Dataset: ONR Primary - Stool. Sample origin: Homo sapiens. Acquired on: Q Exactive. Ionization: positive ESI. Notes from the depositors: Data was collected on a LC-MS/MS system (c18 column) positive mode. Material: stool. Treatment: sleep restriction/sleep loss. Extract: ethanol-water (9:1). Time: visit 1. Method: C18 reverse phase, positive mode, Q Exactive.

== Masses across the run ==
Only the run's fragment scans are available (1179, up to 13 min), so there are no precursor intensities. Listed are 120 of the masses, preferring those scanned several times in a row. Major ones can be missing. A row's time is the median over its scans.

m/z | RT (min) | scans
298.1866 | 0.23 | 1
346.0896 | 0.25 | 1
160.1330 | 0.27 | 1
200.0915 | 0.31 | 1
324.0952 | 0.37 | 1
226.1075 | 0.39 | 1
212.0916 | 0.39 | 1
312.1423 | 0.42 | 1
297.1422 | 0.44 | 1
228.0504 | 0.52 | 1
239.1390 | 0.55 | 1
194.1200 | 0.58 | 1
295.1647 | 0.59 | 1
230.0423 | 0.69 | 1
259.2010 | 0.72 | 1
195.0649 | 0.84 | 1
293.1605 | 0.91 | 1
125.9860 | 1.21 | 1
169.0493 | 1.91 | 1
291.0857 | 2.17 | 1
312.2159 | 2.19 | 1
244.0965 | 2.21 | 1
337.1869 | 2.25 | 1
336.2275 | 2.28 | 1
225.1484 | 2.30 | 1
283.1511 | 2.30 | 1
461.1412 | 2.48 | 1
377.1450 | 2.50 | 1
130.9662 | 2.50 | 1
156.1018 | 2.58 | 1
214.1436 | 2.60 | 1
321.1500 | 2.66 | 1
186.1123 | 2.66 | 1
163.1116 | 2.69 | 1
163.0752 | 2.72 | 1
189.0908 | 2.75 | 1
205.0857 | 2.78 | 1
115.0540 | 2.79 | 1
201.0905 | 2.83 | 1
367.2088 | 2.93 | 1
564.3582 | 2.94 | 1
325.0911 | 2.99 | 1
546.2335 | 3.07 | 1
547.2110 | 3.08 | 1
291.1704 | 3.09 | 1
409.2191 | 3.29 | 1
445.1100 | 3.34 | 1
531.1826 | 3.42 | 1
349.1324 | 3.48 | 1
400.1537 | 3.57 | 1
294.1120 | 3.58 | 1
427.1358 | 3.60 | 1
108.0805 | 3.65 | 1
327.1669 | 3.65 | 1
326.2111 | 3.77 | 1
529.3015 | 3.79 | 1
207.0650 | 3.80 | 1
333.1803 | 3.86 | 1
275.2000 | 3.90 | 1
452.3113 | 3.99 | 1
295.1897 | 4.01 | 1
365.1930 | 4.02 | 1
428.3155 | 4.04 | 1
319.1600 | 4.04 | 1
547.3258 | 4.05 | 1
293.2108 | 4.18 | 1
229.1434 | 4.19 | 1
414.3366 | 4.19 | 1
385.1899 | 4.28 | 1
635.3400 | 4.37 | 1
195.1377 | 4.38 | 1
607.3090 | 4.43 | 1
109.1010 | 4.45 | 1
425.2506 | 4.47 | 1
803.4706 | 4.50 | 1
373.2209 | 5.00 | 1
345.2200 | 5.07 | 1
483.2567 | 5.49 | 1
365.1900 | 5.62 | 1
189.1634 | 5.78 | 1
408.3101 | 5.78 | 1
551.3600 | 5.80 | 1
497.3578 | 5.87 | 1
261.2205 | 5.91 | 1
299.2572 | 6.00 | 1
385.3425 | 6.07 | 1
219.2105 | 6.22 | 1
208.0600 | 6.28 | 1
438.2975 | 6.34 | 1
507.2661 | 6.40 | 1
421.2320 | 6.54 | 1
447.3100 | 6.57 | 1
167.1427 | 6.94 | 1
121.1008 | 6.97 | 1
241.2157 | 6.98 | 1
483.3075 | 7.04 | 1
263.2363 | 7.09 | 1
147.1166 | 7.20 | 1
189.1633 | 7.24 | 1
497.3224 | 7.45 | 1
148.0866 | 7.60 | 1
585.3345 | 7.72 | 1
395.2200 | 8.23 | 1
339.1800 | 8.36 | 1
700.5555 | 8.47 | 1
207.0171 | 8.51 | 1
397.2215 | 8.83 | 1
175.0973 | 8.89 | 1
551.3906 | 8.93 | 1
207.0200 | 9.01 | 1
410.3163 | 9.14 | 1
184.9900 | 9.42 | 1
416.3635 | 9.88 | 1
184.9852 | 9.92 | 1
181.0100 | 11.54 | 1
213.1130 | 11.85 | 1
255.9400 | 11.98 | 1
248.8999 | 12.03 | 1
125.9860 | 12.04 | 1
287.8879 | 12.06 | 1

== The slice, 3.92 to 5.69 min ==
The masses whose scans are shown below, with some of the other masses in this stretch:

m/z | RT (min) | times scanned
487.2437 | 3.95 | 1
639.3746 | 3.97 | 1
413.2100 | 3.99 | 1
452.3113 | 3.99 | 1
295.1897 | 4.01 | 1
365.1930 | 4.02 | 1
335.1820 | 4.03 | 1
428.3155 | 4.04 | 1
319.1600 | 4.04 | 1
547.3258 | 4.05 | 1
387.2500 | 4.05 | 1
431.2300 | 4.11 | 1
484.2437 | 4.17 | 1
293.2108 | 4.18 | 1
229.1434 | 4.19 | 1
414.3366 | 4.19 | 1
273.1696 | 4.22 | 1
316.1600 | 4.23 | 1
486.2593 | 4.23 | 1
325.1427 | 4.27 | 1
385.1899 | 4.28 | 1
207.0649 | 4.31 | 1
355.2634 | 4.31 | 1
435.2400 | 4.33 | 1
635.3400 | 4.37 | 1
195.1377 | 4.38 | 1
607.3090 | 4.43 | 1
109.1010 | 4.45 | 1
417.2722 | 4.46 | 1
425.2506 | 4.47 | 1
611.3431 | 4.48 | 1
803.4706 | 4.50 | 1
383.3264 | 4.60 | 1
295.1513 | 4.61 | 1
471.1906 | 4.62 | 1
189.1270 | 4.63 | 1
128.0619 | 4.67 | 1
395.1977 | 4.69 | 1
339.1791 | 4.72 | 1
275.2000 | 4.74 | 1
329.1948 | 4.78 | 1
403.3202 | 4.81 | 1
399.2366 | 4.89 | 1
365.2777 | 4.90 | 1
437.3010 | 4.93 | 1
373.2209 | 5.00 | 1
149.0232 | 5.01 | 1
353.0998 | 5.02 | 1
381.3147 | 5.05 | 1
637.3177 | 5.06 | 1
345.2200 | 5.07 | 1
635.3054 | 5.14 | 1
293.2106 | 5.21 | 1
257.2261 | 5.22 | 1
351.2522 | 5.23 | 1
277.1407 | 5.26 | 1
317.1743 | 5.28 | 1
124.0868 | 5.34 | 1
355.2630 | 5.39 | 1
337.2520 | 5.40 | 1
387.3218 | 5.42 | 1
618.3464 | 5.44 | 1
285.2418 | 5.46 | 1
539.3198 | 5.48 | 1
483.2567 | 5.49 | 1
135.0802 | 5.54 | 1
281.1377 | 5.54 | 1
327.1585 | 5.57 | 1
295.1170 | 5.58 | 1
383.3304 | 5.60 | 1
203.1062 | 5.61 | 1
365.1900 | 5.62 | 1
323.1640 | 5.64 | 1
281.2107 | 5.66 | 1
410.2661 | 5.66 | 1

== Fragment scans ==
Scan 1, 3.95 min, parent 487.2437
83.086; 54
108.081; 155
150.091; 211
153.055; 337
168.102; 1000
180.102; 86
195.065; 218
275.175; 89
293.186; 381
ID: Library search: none. Tentative formulas, best first: C26H35N2O7+, score 0.41. By mass alone: 153.055 C8H9O3+, 150.091 C9H12NO+, 108.081 C7H10N+, 83.086 C6H11+.

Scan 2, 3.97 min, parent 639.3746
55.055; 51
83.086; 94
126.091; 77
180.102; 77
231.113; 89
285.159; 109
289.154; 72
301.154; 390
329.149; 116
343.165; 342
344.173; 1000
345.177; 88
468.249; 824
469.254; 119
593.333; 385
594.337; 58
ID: Ion formula probably C35H51N4O7+. Likely class: Tetrapyrroles and derivatives.
Peak formulas, by exact mass: m/z 55.055 C4H7+; m/z 83.086 C6H11+; m/z 126.091 C7H12NO+; m/z 180.102 C10H14NO2+; m/z 231.113 C13H15N2O2+; m/z 285.159 C17H21N2O2+; m/z 289.154 C16H21N2O3+; m/z 301.154 C17H21N2O3+; m/z 329.149 C18H21N2O4+; m/z 343.165 C19H23N2O4+; m/z 344.173 C19H24N2O4+•; m/z 468.249 C26H34N3O5+; m/z 593.333 C33H45N4O6+ (loss of C2H6O)

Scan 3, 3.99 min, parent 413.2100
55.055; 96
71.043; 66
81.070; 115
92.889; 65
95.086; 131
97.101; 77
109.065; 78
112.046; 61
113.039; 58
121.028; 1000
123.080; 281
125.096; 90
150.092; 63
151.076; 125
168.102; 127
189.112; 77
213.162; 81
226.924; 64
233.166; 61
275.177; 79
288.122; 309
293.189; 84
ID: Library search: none. Tentative formulas, best first: C20H33N2O5S+, score 0.14. By mass alone: 168.102 C9H14NO2+, 151.076 C9H11O2+, 150.092 C9H12NO+, 125.096 C8H13O+, 123.080 C8H11O+, 109.065 C7H9O+, 97.101 C7H13+, 95.086 C7H11+, 81.070 C6H9+, 55.055 C4H7+.

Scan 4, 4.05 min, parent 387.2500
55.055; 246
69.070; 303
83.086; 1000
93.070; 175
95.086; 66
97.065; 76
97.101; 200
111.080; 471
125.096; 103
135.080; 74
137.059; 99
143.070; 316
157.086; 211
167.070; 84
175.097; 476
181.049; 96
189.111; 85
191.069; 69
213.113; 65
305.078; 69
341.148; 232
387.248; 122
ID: Ion formula probably C24H35O4+.
Peak formulas, by exact mass: m/z 55.055 C4H7+; m/z 69.070 C5H9+; m/z 83.086 C6H11+; m/z 93.070 C7H9+; m/z 95.086 C7H11+; m/z 97.065 C6H9O+; m/z 97.101 C7H13+; m/z 111.080 C7H11O+; m/z 125.096 C8H13O+; m/z 135.080 C9H11O+; m/z 137.059 C8H9O2+; m/z 143.070 C7H11O3+; m/z 157.086 C8H13O3+; m/z 167.070 C9H11O3+; m/z 175.097 C8H15O4+; m/z 181.049 C9H9O4+; m/z 189.111 C9H17O4+; m/z 191.069 C11H11O3+; m/z 213.113 C11H17O4+; m/z 387.248 C24H35O4+ precursor

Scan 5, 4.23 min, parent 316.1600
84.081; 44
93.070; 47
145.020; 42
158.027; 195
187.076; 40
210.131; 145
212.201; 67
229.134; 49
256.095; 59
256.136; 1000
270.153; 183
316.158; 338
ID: Ion formula probably C15H26NO4S+.
Peak formulas, by exact mass: m/z 84.081 C5H10N+; m/z 93.070 C7H9+; m/z 158.027 C6H8NO2S+; m/z 187.076 C12H11O2+; m/z 210.131 C12H20NS+; m/z 212.201 C13H26NO+; m/z 256.136 C13H22NO2S+ (loss of C2H4O2); m/z 270.153 C14H24NO2S+ (loss of CH2O2); m/z 316.158 C15H26NO4S+ precursor

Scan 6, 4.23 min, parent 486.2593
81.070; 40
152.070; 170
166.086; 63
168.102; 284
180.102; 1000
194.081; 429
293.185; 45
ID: Likely formula C26H35N3O6 ([M+H]+, ion C26H36N3O6+).
Candidates for C26H35N3O6 [M+H]+, with the chance of each: CCC1C(=O)NC(Cc2[nH]c(Cc3[nH]c(C=O)c(C)c3CCC(=O)O)c(CCC(=O)O)c2C)C1C (in silico), p=12%; none of these, p=88%
Peak formulas, by exact mass: m/z 81.070 C6H9+; m/z 152.070 C8H10NO2+; m/z 166.086 C9H12NO2+; m/z 168.102 C9H14NO2+; m/z 180.102 C10H14NO2+; m/z 194.081 C10H12NO3+

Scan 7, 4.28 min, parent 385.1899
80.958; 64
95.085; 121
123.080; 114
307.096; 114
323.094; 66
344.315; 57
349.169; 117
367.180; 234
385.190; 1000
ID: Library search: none. Tentative formulas, best first: C25H25N2O2+, score 0.78; C16H35O6P2+, score 0.15. The first would be C25H24N2O2 as [M+H]+. Assuming C25H25N2O2+: peaks explained: 367.180 C25H23N2O+, 349.169 C25H21N2+, 123.080 C8H11O+, 95.085 C7H11+. Precursor loses H2O to 367.180, 2 H2O to 349.169.

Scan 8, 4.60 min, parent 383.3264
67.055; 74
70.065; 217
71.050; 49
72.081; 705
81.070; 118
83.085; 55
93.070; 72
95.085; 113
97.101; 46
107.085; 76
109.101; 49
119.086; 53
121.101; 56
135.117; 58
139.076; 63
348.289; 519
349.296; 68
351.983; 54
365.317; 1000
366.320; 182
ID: Likely formula C22H42N2O3 ([M+H]+, ion C22H43N2O3+).
Peak formulas, by exact mass: m/z 67.055 C5H7+; m/z 70.065 C4H8N+; m/z 71.050 C4H7O+; m/z 72.081 C4H10N+; m/z 81.070 C6H9+; m/z 83.085 C6H11+; m/z 93.070 C7H9+; m/z 95.085 C7H11+; m/z 97.101 C7H13+; m/z 107.085 C8H11+; m/z 109.101 C8H13+; m/z 119.086 C9H11+; m/z 121.101 C9H13+; m/z 135.117 C10H15+; m/z 348.289 C22H38NO2+ (loss of H2O + NH3); m/z 365.317 C22H41N2O2+ (loss of H2O)

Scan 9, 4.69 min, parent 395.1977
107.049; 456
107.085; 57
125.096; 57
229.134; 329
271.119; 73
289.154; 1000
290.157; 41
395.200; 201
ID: Likely formula C23H26N2O4 ([M+H]+, ion C23H27N2O4+).
Peak formulas, by exact mass: m/z 107.049 C7H7O+; m/z 107.085 C8H11+; m/z 125.096 C8H13O+; m/z 229.134 C14H17N2O+; m/z 289.154 C16H21N2O3+; m/z 395.200 C23H27N2O4+ precursor

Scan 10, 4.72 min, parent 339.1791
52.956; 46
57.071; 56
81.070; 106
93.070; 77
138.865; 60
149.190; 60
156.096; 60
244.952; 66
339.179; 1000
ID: Tentatively Trimethylolpropane trimethacrylate, C=C(C)C(=O)OCC(CC)(COC(=O)C(=C)C)COC(=O)C(=C)C (C18H26O6, [M+H]+).

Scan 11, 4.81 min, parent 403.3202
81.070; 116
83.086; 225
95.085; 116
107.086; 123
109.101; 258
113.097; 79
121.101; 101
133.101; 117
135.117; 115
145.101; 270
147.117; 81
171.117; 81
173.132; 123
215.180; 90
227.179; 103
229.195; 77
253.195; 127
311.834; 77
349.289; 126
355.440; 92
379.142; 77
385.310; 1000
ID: Composition C26H43O3+; not identified further. Likely class: Steroids and steroid derivatives.
Peak formulas, by exact mass: m/z 81.070 C6H9+; m/z 83.086 C6H11+; m/z 95.085 C7H11+; m/z 107.086 C8H11+; m/z 109.101 C8H13+; m/z 113.097 C7H13O+; m/z 121.101 C9H13+; m/z 133.101 C10H13+; m/z 135.117 C10H15+; m/z 145.101 C11H13+; m/z 147.117 C11H15+; m/z 171.117 C13H15+; m/z 173.132 C13H17+; m/z 215.180 C16H23+; m/z 227.179 C17H23+; m/z 229.195 C17H25+; m/z 349.289 C26H37+ (loss of 3 H2O); m/z 385.310 C26H41O2+ (loss of H2O)

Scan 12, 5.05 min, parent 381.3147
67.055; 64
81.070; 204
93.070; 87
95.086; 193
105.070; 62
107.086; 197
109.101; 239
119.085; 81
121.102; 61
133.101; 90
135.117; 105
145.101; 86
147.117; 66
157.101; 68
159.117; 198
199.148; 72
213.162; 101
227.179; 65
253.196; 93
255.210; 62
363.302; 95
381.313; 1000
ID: Composition C27H41O+; not identified further. Likely class: Steroids and steroid derivatives.
Peak formulas, by exact mass: m/z 67.055 C5H7+; m/z 81.070 C6H9+; m/z 93.070 C7H9+; m/z 95.086 C7H11+; m/z 105.070 C8H9+; m/z 107.086 C8H11+; m/z 109.101 C8H13+; m/z 119.085 C9H11+; m/z 121.102 C9H13+; m/z 133.101 C10H13+; m/z 135.117 C10H15+; m/z 145.101 C11H13+; m/z 147.117 C11H15+; m/z 157.101 C12H13+; m/z 159.117 C12H15+; m/z 199.148 C15H19+; m/z 227.179 C17H23+; m/z 255.210 C19H27+; m/z 381.313 C27H41O+ precursor

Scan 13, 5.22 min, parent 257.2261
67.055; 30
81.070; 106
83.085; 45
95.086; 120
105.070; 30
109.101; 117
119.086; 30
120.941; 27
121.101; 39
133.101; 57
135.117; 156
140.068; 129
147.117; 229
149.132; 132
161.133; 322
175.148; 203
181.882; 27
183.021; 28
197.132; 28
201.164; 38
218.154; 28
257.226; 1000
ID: Composition C19H29+; not identified further.
Candidates, with the chance of each: Androstane-3,17-diol, CC12CCC3C(CCC4CC(O)CCC43C)C1CCC2O as [M+H-2H2O]+, p=12%; CC12CCCC1C1CC=C3CC(O)CCC3(C)C1CC2 as [M+H-H2O]+, p=9%; CC12CCCC=C1CCC1C2CCC2(C)C(O)CCC12 as [M+H-H2O]+, p=9%; none of these, p=70%
Peak formulas, by exact mass: m/z 67.055 C5H7+; m/z 81.070 C6H9+; m/z 83.085 C6H11+; m/z 95.086 C7H11+; m/z 105.070 C8H9+; m/z 109.101 C8H13+; m/z 119.086 C9H11+; m/z 121.101 C9H13+; m/z 133.101 C10H13+; m/z 135.117 C10H15+; m/z 147.117 C11H15+; m/z 149.132 C11H17+; m/z 161.133 C12H17+ (loss of C7H12); m/z 175.148 C13H19+ (loss of C6H10); m/z 201.164 C15H21+ (loss of C4H8); m/z 257.226 C19H29+ precursor

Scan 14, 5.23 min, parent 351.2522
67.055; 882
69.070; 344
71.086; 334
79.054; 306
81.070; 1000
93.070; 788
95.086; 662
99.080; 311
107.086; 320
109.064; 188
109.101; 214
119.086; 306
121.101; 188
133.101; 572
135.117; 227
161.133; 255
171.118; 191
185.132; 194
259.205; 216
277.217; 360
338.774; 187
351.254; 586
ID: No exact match. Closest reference: Prostaglandin H1, CCCCCC(O)C=CC1C2CC(OO2)C1CCCCCCC(=O)O ([M+H-H2O]+ 337.2373), shifted by +14.0157 (+CH2). That gives C21H35O4+. The scaffold is a hypothesis.
Peak formulas, by exact mass: m/z 67.055 C5H7+; m/z 69.070 C5H9+; m/z 71.086 C5H11+; m/z 79.054 C6H7+; m/z 81.070 C6H9+; m/z 93.070 C7H9+; m/z 95.086 C7H11+; m/z 99.080 C6H11O+; m/z 107.086 C8H11+; m/z 109.101 C8H13+; m/z 119.086 C9H11+; m/z 121.101 C9H13+; m/z 133.101 C10H13+; m/z 135.117 C10H15+; m/z 161.133 C12H17+; m/z 351.254 C21H35O4+ precursor

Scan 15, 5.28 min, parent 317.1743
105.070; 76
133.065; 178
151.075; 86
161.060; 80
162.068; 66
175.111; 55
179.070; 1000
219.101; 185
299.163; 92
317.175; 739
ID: Composition C19H25O4+; not identified further.
Peak formulas, by exact mass: m/z 105.070 C8H9+; m/z 133.065 C9H9O+; m/z 151.075 C9H11O2+; m/z 161.060 C10H9O2+; m/z 175.111 C12H15O+; m/z 179.070 C10H11O3+; m/z 219.101 C13H15O3+ (loss of C6H10O); m/z 299.163 C19H23O3+ (loss of H2O); m/z 317.175 C19H25O4+ precursor

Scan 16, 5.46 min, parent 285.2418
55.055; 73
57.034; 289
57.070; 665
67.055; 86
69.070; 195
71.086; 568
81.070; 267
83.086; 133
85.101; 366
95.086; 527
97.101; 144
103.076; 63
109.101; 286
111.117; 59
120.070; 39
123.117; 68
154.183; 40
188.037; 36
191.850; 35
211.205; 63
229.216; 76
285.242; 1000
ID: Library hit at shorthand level: MG 14:0 | C17H34O4 | [M+H-H2O]+. Compound class: monoacylglycerol.
Peak formulas, by exact mass: m/z 55.055 C4H7+; m/z 57.034 C3H5O+; m/z 57.070 C4H9+; m/z 67.055 C5H7+; m/z 69.070 C5H9+; m/z 71.086 C5H11+; m/z 81.070 C6H9+; m/z 83.086 C6H11+; m/z 85.101 C6H13+; m/z 95.086 C7H11+; m/z 97.101 C7H13+; m/z 103.076 C5H11O2+; m/z 109.101 C8H13+; m/z 111.117 C8H15+; m/z 123.117 C9H15+; m/z 211.205 C14H27O+ (loss of C3H6O2); m/z 229.216 C14H29O2+ (loss of C3H4O); m/z 285.242 C17H33O3+ precursor

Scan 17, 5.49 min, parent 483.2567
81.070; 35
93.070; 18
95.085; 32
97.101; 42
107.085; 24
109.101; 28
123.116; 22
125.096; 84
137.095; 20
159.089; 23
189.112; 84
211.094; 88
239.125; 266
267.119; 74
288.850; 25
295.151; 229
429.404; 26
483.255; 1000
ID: Likely formula C23H40O9 ([M+Na]+, ion C23H40NaO9+). Likely class: Glycerolipids.
Candidates for C23H40O9 [M+Na]+, with the chance of each: CCOC(=O)CCCCCCCC(=O)OCC(CO)OC(=O)CCCCCCCC(=O)O (in silico), p=7%; CCOC(=O)CCCCCCCC(=O)OCC(O)COC(=O)CCCCCCCC(=O)O (in silico), p=3%; none of these, p=90%
Peak formulas, by exact mass: m/z 81.070 C6H9+; m/z 93.070 C7H9+; m/z 95.085 C7H11+; m/z 97.101 C7H13+; m/z 107.085 C8H11+; m/z 109.101 C8H13+; m/z 125.096 C8H13O+; m/z 137.095 C9H13O+; m/z 189.112 C9H17O4+; m/z 211.094 C9H16NaO4+; m/z 239.125 C11H20NaO4+; m/z 295.151 C14H24NaO5+; m/z 483.255 C23H40NaO9+ precursor

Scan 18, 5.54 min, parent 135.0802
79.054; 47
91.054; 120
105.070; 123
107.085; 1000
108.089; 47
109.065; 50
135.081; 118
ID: Composition C9H11O+; not identified further. Likely class: Benzene and substituted derivatives.
Peak formulas, by exact mass: m/z 79.054 C6H7+ (loss of C3H4O); m/z 91.054 C7H7+ (loss of C2H4O); m/z 105.070 C8H9+ (loss of CH2O); m/z 107.085 C8H11+ (loss of CO); m/z 109.065 C7H9O+ (loss of C2H2); m/z 135.081 C9H11O+ precursor

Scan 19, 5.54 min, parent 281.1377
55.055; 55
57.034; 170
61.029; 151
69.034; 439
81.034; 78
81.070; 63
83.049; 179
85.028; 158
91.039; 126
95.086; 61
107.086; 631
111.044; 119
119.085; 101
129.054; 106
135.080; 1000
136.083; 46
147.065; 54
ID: Composition C15H21O5+; not identified further.
Candidates for C15H22O6 [M+H-H2O]+, with the chance of each: Cc1ccc(C2OC(CO)C(O)C(C(O)CO)O2)cc1C, p=27%; Cc1ccc(C2OCC(O)C(C(O)C(O)CO)O2)cc1C, p=9%; Cc1ccc(C2OCC(O)C(C(O)C(O)CO)O2)c(C)c1, p=7%; none of these, p=57%
Peak formulas, by exact mass: m/z 55.055 C4H7+; m/z 57.034 C3H5O+; m/z 61.029 C2H5O2+; m/z 69.034 C4H5O+; m/z 81.034 C5H5O+; m/z 81.070 C6H9+; m/z 83.049 C5H7O+; m/z 85.028 C4H5O2+; m/z 91.039 C3H7O3+; m/z 95.086 C7H11+; m/z 107.086 C8H11+; m/z 111.044 C6H7O2+; m/z 119.085 C9H11+; m/z 129.054 C6H9O3+; m/z 135.080 C9H11O+; m/z 147.065 C6H11O4+

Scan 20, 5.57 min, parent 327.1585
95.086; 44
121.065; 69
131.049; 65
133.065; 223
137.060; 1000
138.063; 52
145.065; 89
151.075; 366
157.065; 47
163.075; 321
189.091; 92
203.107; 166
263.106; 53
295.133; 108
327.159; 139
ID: Composition C20H23O4+; not identified further.
Peak formulas, by exact mass: m/z 95.086 C7H11+; m/z 121.065 C8H9O+; m/z 131.049 C9H7O+; m/z 133.065 C9H9O+; m/z 137.060 C8H9O2+; m/z 145.065 C10H9O+; m/z 151.075 C9H11O2+; m/z 157.065 C11H9O+; m/z 163.075 C10H11O2+; m/z 189.091 C12H13O2+; m/z 203.107 C13H15O2+; m/z 263.106 C18H15O2+; m/z 295.133 C19H19O3+ (loss of CH4O); m/z 327.159 C20H23O4+ precursor

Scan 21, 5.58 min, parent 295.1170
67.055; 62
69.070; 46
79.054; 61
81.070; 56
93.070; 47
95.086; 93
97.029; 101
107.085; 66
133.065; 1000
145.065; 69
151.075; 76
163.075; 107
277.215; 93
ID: Composition C15H19O6+; not identified further.
Peak formulas, by exact mass: m/z 67.055 C5H7+; m/z 69.070 C5H9+; m/z 79.054 C6H7+; m/z 81.070 C6H9+; m/z 93.070 C7H9+; m/z 95.086 C7H11+; m/z 97.029 C5H5O2+; m/z 107.085 C8H11+; m/z 133.065 C9H9O+; m/z 145.065 C10H9O+; m/z 151.075 C9H11O2+; m/z 163.075 C10H11O2+

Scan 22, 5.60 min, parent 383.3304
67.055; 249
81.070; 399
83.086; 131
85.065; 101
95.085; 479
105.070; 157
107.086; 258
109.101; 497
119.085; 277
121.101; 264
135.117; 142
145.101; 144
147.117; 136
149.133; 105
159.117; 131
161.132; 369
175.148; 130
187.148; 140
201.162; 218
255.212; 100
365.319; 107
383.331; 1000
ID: Composition C27H43O+; not identified further. Likely class: Steroids and steroid derivatives.
Peak formulas, by exact mass: m/z 67.055 C5H7+; m/z 81.070 C6H9+; m/z 83.086 C6H11+; m/z 85.065 C5H9O+; m/z 95.085 C7H11+; m/z 105.070 C8H9+; m/z 107.086 C8H11+; m/z 109.101 C8H13+; m/z 119.085 C9H11+; m/z 121.101 C9H13+; m/z 135.117 C10H15+; m/z 145.101 C11H13+; m/z 147.117 C11H15+; m/z 149.133 C11H17+; m/z 159.117 C12H15+; m/z 161.132 C12H17+; m/z 175.148 C13H19+; m/z 187.148 C14H19+; m/z 365.319 C27H41+ (loss of H2O); m/z 383.331 C27H43O+ precursor

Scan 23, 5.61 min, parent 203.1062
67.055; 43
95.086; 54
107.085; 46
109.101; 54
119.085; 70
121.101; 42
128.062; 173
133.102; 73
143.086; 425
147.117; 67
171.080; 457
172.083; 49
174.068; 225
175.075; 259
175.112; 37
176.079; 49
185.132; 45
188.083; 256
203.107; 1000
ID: Composition C13H15O2+; not identified further.
Peak formulas, by exact mass: m/z 67.055 C5H7+; m/z 95.086 C7H11+; m/z 107.085 C8H11+ (loss of C5H4O2); m/z 119.085 C9H11+ (loss of C4H4O2); m/z 121.101 C9H13+ (loss of C4H2O2); m/z 128.062 C10H8+•; m/z 133.102 C10H13+ (loss of C3H2O2); m/z 143.086 C11H11+ (loss of C2H4O2); m/z 147.117 C11H15+ (loss of C2O2); m/z 171.080 C12H11O+ (loss of CH4O); m/z 174.068 C11H10O2+•; m/z 175.075 C11H11O2+ (loss of C2H4); m/z 175.112 C12H15O+ (loss of CO); m/z 188.083 C12H12O2+•; m/z 203.107 C13H15O2+ precursor

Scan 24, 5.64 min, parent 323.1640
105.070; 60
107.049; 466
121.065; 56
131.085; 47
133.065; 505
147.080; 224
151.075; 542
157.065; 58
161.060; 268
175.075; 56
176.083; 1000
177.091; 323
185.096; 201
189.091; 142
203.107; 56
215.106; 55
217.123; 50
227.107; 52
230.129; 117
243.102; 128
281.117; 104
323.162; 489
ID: Formula only (level 4): ion C21H23O3+; adduct uncertain.
Peak formulas, by exact mass: m/z 105.070 C8H9+; m/z 107.049 C7H7O+; m/z 121.065 C8H9O+; m/z 131.085 C10H11+; m/z 133.065 C9H9O+; m/z 147.080 C10H11O+; m/z 151.075 C9H11O2+; m/z 157.065 C11H9O+; m/z 161.060 C10H9O2+; m/z 175.075 C11H11O2+; m/z 176.083 C11H12O2+•; m/z 177.091 C11H13O2+; m/z 185.096 C13H13O+; m/z 189.091 C12H13O2+; m/z 203.107 C13H15O2+; m/z 215.106 C14H15O2+; m/z 217.123 C14H17O2+; m/z 227.107 C15H15O2+ (loss of C6H8O); m/z 230.129 C15H18O2+•; m/z 243.102 C15H15O3+ (loss of C6H8); m/z 281.117 C18H17O3+ (loss of C3H6); m/z 323.162 C21H23O3+ precursor

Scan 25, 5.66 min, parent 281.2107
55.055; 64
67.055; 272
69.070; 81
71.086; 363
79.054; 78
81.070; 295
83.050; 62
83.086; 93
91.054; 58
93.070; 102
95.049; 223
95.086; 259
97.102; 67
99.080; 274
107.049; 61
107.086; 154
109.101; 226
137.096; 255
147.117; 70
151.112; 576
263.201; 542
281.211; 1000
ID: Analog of FA 18:3;O; mass difference -14.0157, -CH2. Formula C17H28O3, [M+H]+. The formula is firmer than the structure.
Peak formulas, by exact mass: m/z 55.055 C4H7+; m/z 67.055 C5H7+; m/z 69.070 C5H9+; m/z 71.086 C5H11+; m/z 79.054 C6H7+; m/z 81.070 C6H9+; m/z 83.050 C5H7O+; m/z 83.086 C6H11+; m/z 91.054 C7H7+; m/z 93.070 C7H9+; m/z 95.049 C6H7O+; m/z 95.086 C7H11+; m/z 97.102 C7H13+; m/z 99.080 C6H11O+; m/z 107.049 C7H7O+; m/z 107.086 C8H11+; m/z 109.101 C8H13+; m/z 137.096 C9H13O+; m/z 147.117 C11H15+; m/z 151.112 C10H15O+; m/z 263.201 C17H27O2+ (loss of H2O); m/z 281.211 C17H29O3+ precursor

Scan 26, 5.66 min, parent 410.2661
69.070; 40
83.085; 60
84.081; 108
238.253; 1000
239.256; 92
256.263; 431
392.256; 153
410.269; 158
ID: Lipid LPE O-14:1 (C19H40NO6P, [M+H]+); chains and positions are not fixed.
Peak formulas, by exact mass: m/z 69.070 C5H9+; m/z 83.085 C6H11+; m/z 84.081 C5H10N+; m/z 238.253 C16H32N+; m/z 256.263 C16H34NO+; m/z 392.256 C19H39NO5P+ (loss of H2O); m/z 410.269 C19H41NO6P+ precursor

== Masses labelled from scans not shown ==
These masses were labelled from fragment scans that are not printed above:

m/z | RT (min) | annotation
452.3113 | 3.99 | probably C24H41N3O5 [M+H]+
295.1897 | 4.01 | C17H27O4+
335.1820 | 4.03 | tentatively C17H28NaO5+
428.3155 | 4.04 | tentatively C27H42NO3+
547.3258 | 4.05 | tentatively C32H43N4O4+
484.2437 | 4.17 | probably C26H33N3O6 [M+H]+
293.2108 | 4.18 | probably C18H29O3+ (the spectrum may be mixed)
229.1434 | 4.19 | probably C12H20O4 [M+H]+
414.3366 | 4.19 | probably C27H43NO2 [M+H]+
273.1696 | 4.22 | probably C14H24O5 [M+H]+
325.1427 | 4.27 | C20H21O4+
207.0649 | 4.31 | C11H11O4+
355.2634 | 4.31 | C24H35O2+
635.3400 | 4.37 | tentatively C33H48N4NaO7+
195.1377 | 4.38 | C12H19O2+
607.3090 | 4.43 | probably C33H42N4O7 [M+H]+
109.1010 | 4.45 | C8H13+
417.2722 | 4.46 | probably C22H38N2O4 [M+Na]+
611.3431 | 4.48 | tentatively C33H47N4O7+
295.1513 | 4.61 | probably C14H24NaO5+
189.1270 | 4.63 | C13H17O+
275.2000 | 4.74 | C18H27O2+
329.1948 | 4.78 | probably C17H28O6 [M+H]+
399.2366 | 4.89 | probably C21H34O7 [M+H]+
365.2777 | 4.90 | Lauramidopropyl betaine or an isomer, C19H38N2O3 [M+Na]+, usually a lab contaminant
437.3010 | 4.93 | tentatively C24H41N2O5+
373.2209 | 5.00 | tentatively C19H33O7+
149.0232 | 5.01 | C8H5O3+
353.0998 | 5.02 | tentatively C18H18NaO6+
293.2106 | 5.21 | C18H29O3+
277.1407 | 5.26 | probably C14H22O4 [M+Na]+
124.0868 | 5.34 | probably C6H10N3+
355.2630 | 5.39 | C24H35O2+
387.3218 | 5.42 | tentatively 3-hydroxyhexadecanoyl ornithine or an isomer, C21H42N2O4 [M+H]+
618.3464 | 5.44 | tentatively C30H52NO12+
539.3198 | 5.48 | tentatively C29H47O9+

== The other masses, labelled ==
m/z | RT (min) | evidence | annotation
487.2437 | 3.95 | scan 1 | unlabelled
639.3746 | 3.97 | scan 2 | tentatively C35H51N4O7+
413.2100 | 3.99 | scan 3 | unlabelled
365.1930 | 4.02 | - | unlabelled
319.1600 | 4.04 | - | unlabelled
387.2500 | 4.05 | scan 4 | tentatively C24H35O4+
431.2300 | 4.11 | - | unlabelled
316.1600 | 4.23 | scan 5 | tentatively C15H26NO4S+
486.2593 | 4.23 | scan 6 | probably C26H35N3O6 [M+H]+
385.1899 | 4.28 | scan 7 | unlabelled
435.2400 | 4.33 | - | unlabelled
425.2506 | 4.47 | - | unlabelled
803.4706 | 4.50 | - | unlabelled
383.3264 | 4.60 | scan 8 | probably C22H42N2O3 [M+H]+
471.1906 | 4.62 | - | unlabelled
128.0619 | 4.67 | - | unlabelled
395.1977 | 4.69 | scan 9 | probably C23H26N2O4 [M+H]+
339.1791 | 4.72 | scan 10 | tentatively Trimethylolpropane trimethacrylate, C18H26O6 [M+H]+, usually a lab contaminant
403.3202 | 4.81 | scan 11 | C26H43O3+
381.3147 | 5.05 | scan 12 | C27H41O+
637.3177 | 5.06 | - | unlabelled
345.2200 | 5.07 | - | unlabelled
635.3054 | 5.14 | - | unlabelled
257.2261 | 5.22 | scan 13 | C19H29+
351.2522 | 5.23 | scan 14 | C21H35O4+
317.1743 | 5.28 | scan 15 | C19H25O4+
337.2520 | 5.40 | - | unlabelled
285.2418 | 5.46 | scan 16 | putatively MG 14:0, C17H34O4 [M+H-H2O]+
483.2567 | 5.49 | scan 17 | probably C23H40O9 [M+Na]+
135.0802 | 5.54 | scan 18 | C9H11O+
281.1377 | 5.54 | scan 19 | C15H21O5+
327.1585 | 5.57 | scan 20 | C20H23O4+
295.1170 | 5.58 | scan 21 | C15H19O6+
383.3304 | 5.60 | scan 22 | C27H43O+
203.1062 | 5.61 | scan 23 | C13H15O2+
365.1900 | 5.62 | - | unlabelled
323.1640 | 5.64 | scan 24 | C21H23O3+
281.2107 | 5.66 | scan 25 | probably C17H28O3 [M+H]+
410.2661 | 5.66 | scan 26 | LPE O-14:1, C19H40NO6P [M+H]+